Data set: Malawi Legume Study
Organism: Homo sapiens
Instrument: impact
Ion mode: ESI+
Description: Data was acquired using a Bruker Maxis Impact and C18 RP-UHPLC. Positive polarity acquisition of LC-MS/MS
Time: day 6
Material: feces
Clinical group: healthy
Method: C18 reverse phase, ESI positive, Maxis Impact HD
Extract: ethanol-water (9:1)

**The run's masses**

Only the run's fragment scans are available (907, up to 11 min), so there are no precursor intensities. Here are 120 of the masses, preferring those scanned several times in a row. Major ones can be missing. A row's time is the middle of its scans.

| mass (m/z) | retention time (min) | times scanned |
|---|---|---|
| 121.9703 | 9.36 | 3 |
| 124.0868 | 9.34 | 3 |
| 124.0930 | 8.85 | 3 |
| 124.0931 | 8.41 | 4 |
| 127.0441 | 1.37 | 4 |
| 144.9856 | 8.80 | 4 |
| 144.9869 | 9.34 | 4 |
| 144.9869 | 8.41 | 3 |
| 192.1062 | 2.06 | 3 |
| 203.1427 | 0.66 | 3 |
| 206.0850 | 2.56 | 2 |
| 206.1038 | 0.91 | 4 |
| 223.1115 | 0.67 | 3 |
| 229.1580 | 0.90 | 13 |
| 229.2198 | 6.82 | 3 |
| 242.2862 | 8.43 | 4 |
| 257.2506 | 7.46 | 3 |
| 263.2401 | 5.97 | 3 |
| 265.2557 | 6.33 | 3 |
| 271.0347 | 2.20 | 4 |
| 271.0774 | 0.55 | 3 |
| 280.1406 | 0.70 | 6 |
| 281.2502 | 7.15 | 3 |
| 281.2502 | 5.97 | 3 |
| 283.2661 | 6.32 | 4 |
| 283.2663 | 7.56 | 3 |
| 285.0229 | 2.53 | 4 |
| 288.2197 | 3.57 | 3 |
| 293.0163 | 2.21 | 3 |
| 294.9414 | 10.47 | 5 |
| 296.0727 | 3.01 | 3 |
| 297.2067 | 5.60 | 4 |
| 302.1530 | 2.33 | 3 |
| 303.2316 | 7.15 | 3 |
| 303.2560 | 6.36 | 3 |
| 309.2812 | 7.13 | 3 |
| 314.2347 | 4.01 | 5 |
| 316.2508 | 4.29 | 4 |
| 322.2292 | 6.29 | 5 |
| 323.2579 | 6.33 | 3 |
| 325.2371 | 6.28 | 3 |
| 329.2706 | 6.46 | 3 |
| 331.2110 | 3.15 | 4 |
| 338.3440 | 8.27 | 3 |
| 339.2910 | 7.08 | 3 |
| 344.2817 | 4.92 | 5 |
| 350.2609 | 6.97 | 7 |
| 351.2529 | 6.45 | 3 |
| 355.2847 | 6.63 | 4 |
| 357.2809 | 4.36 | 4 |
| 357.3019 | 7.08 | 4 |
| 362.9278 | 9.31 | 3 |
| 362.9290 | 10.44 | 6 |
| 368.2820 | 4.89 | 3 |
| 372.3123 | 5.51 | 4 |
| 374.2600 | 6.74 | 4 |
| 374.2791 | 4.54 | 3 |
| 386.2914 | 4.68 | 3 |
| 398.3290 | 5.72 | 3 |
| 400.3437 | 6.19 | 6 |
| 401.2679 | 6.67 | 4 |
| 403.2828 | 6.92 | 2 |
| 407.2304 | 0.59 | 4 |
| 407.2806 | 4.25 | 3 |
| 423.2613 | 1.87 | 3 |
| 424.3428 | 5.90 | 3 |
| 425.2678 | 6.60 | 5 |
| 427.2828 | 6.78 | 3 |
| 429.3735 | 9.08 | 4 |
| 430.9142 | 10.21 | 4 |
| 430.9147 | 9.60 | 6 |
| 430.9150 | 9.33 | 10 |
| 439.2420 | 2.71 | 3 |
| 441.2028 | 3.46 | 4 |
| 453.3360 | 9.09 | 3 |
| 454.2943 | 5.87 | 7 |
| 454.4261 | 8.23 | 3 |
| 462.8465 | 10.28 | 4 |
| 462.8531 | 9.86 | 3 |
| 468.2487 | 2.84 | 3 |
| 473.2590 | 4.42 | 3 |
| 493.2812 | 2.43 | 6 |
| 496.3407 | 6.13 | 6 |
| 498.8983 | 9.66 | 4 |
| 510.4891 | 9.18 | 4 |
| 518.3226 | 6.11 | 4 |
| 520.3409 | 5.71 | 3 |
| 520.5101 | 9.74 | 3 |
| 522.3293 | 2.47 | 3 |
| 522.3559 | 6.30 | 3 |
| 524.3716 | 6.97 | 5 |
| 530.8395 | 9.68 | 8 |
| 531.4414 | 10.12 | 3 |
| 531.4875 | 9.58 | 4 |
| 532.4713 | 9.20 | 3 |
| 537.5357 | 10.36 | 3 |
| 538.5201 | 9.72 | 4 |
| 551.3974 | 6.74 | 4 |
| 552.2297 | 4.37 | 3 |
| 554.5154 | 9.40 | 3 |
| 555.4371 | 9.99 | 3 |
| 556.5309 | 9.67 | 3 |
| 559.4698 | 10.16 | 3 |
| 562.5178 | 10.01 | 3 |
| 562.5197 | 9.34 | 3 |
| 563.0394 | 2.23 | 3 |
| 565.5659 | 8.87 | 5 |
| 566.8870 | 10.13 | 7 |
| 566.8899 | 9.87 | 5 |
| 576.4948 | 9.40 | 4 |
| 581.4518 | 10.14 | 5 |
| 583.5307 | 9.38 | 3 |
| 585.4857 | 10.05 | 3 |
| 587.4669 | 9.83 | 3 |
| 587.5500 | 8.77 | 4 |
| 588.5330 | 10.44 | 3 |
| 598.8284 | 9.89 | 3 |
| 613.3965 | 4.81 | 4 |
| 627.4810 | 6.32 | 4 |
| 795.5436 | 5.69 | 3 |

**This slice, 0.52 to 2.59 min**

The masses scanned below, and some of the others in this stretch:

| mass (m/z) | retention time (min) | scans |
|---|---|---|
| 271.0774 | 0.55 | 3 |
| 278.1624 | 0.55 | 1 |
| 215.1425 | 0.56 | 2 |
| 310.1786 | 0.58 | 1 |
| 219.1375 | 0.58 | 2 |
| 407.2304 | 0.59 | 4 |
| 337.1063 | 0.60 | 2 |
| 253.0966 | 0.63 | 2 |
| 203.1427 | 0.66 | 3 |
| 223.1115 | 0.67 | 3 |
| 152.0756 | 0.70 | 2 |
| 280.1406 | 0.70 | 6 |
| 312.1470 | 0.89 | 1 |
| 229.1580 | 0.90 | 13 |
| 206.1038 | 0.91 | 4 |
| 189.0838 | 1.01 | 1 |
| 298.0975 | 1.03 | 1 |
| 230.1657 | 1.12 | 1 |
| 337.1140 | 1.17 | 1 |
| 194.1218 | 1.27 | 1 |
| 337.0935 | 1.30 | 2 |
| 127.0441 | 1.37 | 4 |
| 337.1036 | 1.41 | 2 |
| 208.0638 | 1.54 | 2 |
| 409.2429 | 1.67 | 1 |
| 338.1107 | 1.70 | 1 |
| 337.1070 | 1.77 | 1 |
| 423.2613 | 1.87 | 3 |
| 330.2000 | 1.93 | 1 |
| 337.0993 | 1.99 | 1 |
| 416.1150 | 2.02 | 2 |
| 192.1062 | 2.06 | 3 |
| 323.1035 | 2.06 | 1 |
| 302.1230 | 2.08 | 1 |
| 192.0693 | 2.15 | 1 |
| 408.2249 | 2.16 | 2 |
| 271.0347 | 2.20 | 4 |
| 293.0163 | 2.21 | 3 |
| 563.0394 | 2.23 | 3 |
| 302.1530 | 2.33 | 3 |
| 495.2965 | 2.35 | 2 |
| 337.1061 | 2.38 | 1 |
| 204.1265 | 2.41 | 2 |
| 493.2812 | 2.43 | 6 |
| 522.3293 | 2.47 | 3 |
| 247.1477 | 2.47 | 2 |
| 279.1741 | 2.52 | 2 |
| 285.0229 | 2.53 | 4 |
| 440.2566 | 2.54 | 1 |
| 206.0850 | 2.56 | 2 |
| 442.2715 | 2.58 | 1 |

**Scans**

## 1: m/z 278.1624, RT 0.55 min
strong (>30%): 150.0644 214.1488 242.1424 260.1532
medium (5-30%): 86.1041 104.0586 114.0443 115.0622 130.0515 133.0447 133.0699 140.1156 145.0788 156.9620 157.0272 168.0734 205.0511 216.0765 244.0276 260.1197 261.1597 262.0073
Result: Tentative composition C12H24NO6+. This scan alone may not settle the call. Much of the strong signal is not assigned to this ion.

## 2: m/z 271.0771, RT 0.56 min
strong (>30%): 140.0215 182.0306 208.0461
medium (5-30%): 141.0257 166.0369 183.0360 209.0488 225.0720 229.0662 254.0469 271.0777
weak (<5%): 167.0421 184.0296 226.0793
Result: Tentative composition C11H15N2O4S+. This scan alone may not settle the call. (p = 0.66).
Ranked candidates for C11H14N2O4S [M+H]+:
  3-(Cystein-S-yl)paracetamol, CC(=O)Nc1ccc(O)c(SCC(N)C(=O)O)c1: 0.11
  something else: 0.89
Assigned peaks:
  254.0469 C11H12NO4S+ loss of NH3
  271.0777 precursor

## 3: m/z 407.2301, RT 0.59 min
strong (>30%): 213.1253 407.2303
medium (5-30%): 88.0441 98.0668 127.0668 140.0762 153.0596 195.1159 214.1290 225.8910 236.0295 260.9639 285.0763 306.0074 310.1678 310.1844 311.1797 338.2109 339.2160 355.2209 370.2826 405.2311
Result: Tentative composition C20H31N4O5+.

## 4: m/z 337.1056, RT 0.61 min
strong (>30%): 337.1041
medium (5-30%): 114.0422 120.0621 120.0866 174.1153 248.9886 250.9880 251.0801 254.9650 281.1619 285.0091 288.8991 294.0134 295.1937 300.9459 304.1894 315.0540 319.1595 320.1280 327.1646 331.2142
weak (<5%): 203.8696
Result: Tentative composition C18H18NaO5+. This ion alone may not settle the call.

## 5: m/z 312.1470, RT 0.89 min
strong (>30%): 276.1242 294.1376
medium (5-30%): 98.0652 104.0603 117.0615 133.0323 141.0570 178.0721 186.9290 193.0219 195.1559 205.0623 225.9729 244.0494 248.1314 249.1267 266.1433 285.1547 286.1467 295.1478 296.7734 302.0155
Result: Tentative composition C15H22NO6+. This scan alone may not settle the call.

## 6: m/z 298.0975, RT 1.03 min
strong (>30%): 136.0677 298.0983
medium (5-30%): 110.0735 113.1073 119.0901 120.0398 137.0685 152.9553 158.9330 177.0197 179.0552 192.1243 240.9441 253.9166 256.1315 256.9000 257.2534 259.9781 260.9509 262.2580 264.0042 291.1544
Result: Tentative composition C11H16N5O3S+. (p = 0.66).
Assigned peaks:
  113.1073 C6H13N2+
  179.0552 C7H7N4O2+
  192.1243 C9H14N5+
  298.0983 precursor

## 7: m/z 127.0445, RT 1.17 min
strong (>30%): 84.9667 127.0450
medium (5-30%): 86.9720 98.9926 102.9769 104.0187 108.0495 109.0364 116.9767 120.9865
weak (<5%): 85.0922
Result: Likely inorganic or metal-containing ion. (p = 0.80)

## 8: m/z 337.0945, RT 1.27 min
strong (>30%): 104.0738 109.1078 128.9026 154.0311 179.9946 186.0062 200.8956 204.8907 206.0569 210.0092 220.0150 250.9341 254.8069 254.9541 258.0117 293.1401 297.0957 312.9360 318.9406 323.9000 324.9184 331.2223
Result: Tentative composition C16H18ClN2O4+. This scan alone may not settle the call.

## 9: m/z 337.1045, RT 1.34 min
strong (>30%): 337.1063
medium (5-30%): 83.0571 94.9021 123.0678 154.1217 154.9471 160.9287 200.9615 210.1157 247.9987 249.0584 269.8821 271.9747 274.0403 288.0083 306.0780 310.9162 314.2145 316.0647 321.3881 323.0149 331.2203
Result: Tentative composition C18H18NaO5+. This ion alone may not settle the call.

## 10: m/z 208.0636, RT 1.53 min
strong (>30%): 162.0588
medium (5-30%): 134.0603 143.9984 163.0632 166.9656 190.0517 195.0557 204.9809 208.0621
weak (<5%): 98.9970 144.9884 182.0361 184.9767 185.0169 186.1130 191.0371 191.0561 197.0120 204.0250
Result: C7H14NO4S+; most likely C7H13NO4S as [M+H]+. No structure assigned. This scan alone may not settle the call. (p = 0.83).
Assigned peaks:
  162.0588 C6H12NO2S+ loss of CH2O2
  191.0371 C7H11O4S+ loss of NH3
  208.0621 precursor

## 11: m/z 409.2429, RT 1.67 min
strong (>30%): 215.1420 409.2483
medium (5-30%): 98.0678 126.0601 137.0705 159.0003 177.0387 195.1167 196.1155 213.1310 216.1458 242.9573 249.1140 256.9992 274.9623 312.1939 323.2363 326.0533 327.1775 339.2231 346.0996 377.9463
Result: C20H33N4O5+; most likely C20H32N4O5 as [M+H]+. No structure assigned. This scan alone may not settle the call. (p = 0.88).
Ranked candidates for C20H32N4O5 [M+H]+:
  CC(C)C(NC(=O)C1CCCN1C(=O)C1CCCN1C(=O)C1CCCN1)C(=O)O (in silico): 0.19
  something else: 0.81
Assigned peaks:
  137.0705 C7H9N2O+
  195.1167 C15H15+
  249.1140 C14H17O4+
  409.2483 precursor

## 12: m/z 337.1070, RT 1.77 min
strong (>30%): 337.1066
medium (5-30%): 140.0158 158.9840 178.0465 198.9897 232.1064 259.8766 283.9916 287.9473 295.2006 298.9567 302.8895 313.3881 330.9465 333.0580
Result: Tentative composition C18H18NaO5+. This ion alone may not settle the call.

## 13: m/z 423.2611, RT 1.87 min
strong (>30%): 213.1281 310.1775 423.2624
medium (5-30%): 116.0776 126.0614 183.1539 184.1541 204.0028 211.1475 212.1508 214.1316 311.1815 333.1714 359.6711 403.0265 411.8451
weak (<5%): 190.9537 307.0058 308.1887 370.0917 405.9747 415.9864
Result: Tentative composition C21H35N4O5+. (p = 0.57).
Assigned peaks:
  211.1475 C16H19+
  213.1281 C15H17O+
  310.1775 C15H24N3O4+
  333.1714 C19H25O5+ loss of C2H10N4
  423.2624 precursor

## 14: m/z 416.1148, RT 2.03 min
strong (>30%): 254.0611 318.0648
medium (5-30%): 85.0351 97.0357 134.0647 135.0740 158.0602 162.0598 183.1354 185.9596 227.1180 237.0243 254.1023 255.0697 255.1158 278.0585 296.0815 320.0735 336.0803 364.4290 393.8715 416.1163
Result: [M+H]+ of C16H21N3O8S; best candidate, uncertain: Cc1cc(NS(=O)(=O)c2ccc(NC3OC(CO)C(O)C(O)C3O)cc2)no1. This scan alone may not settle the call. (p = 0.65).
Ranked candidates for C16H21N3O8S [M+H]+:
  Cc1cc(NS(=O)(=O)c2ccc(NC3OC(CO)C(O)C(O)C3O)cc2)no1: 0.65
  something else: 0.35
Assigned peaks:
  134.0647 C5H12NOS+
  158.0602 C10H8NO+
  185.9596 C4N3O4S+
  227.1180 C14H15N2O+
  254.1023 C12H16NO5+
  255.0697 C12H15O4S+
  255.1158 C12H19N2O2S+
  278.0585 C12H12N3O3S+
  296.0815 C10H18NO7S+
  318.0648 C12H16NO7S+ loss of C4H6N2O
  336.0803 C14H14N3O7+
  416.1163 precursor

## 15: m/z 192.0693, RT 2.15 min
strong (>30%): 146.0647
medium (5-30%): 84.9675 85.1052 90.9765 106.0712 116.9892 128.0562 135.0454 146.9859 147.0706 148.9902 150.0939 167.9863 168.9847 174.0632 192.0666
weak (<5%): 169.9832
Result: C7H14NO3S+; most likely C7H13NO3S as [M+H]+. No structure assigned. (p = 0.80). Likely class: Carboxylic acids and derivatives.
Assigned peaks:
  146.0647 C6H12NOS+ loss of CH2O2

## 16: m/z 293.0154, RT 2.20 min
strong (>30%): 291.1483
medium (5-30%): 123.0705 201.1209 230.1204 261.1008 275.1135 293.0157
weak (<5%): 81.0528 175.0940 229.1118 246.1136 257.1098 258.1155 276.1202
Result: Tentative composition C9H10N4NaO2S2+. This scan alone may not settle the call. Much of the strong signal is not assigned to this ion.

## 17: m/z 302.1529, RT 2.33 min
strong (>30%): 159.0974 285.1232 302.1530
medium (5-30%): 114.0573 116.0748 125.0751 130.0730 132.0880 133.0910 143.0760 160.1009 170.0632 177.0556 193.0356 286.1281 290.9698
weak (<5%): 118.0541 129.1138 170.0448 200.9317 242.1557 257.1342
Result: Ion formula C16H20N3O3+; adduct and structure open. This scan alone may not settle the call.

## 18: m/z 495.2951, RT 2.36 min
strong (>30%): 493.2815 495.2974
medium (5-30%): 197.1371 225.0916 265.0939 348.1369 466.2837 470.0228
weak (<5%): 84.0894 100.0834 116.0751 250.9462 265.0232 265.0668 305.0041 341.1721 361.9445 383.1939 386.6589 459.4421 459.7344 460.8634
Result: Tentative composition C28H39N4O4+. This scan alone may not settle the call.

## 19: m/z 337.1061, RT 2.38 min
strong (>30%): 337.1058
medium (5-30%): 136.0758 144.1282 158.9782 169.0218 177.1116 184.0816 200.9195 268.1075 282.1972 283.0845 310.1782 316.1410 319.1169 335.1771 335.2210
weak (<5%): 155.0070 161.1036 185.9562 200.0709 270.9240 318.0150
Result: Tentative composition C18H18NaO5+. This ion alone may not settle the call.

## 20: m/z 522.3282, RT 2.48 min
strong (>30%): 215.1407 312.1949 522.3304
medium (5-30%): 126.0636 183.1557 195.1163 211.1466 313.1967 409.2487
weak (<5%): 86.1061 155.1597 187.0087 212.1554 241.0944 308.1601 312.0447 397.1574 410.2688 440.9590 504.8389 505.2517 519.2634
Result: C26H44N5O6+; most likely C26H43N5O6 as [M+H]+. No structure assigned. This scan alone may not settle the call. (p = 0.89).
Ranked candidates for C26H43N5O6 [M+H]+:
  CCC(C)C(N)C(=O)N1CCCC1C(=O)N1CCCC1C(=O)N1CCCC1C(=O)NC(C(=O)O)C(C)C (in silico): 0.07
  CC(C)CC(N)C(=O)N1CCCC1C(=O)N1CCCC1C(=O)N1CCCC1C(=O)NC(C(=O)O)C(C)C (in silico): 0.06
  something else: 0.87
Assigned peaks:
  187.0087 C4H3N4O5+
  195.1163 C15H15+
  211.1466 C16H19+
  215.1407 C10H19N2O3+
  241.0944 C9H13N4O4+
  308.1601 C15H22N3O4+
  312.1949 C20H26NO2+
  409.2487 C25H33N2O3+
  522.3304 precursor

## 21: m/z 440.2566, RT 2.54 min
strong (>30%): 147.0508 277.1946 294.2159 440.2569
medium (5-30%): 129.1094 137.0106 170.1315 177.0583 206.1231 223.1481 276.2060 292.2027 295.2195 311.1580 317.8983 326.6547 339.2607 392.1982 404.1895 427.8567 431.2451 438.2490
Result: Ion formula C25H34N3O4+; adduct and structure open. This scan alone may not settle the call.

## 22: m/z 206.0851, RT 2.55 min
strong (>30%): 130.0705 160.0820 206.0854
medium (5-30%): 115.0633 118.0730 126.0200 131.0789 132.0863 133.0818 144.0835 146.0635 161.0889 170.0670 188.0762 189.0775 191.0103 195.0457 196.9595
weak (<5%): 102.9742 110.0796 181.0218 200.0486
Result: Tentative composition C8H16NO3S+. This scan alone may not settle the call.

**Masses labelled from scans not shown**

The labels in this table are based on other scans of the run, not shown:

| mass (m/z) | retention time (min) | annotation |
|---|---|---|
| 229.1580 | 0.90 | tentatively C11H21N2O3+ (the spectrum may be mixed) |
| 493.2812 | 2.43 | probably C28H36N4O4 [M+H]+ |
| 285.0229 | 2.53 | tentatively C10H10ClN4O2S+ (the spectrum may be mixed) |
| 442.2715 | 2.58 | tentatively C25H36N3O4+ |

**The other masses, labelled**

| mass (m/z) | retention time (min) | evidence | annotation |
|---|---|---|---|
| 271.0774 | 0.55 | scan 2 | tentatively C11H15N2O4S+ |
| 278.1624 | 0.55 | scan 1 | tentatively C12H24NO6+ (the spectrum may be mixed) |
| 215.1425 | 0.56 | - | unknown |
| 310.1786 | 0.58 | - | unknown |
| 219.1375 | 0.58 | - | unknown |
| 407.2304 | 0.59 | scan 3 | tentatively C20H31N4O5+ |
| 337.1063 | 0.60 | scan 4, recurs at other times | tentatively C18H18NaO5+ (perhaps background, or a peak's tail) |
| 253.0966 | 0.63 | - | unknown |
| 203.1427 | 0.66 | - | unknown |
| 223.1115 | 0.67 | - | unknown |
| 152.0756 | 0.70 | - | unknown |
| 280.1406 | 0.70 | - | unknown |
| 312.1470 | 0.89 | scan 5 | tentatively C15H22NO6+ |
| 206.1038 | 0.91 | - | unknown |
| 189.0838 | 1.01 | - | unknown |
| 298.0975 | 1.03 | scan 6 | tentatively C11H16N5O3S+ |
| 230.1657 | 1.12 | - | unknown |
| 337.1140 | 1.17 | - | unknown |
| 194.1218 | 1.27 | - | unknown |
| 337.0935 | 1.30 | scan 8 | tentatively C16H18ClN2O4+ |
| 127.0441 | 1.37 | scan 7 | probably an inorganic or metal-containing ion |
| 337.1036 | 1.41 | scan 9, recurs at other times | tentatively C18H18NaO5+ (perhaps background, or a peak's tail) |
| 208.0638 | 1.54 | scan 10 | probably C7H13NO4S [M+H]+ |
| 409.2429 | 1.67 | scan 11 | probably C20H32N4O5 [M+H]+ |
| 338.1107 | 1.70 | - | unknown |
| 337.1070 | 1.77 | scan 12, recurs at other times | tentatively C18H18NaO5+ (perhaps background, or a peak's tail) |
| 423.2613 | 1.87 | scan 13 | tentatively C21H35N4O5+ |
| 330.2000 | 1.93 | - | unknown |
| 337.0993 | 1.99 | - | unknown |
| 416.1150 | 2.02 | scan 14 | tentatively Cc1cc(NS(=O)(=O)c2ccc(NC3OC(CO)C(O)C(O)C3O)cc2)no1, C16H21N3O8S [M+H]+ |
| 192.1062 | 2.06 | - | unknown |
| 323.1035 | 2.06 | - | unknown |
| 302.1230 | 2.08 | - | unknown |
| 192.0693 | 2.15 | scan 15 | probably C7H13NO3S [M+H]+ |
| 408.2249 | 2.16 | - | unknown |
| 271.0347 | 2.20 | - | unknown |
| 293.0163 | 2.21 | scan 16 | tentatively C9H10N4NaO2S2+ (the spectrum may be mixed) |
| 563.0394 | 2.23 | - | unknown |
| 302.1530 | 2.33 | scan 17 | probably C16H20N3O3+ |
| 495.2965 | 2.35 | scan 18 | tentatively C28H39N4O4+ |
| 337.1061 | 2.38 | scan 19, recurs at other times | tentatively C18H18NaO5+ (perhaps background, or a peak's tail) |
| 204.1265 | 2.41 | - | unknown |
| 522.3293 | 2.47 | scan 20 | probably C26H43N5O6 [M+H]+ |
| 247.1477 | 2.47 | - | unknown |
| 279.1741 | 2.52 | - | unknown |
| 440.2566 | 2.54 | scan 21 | probably C25H34N3O4+ |
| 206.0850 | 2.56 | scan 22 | tentatively C8H16NO3S+ |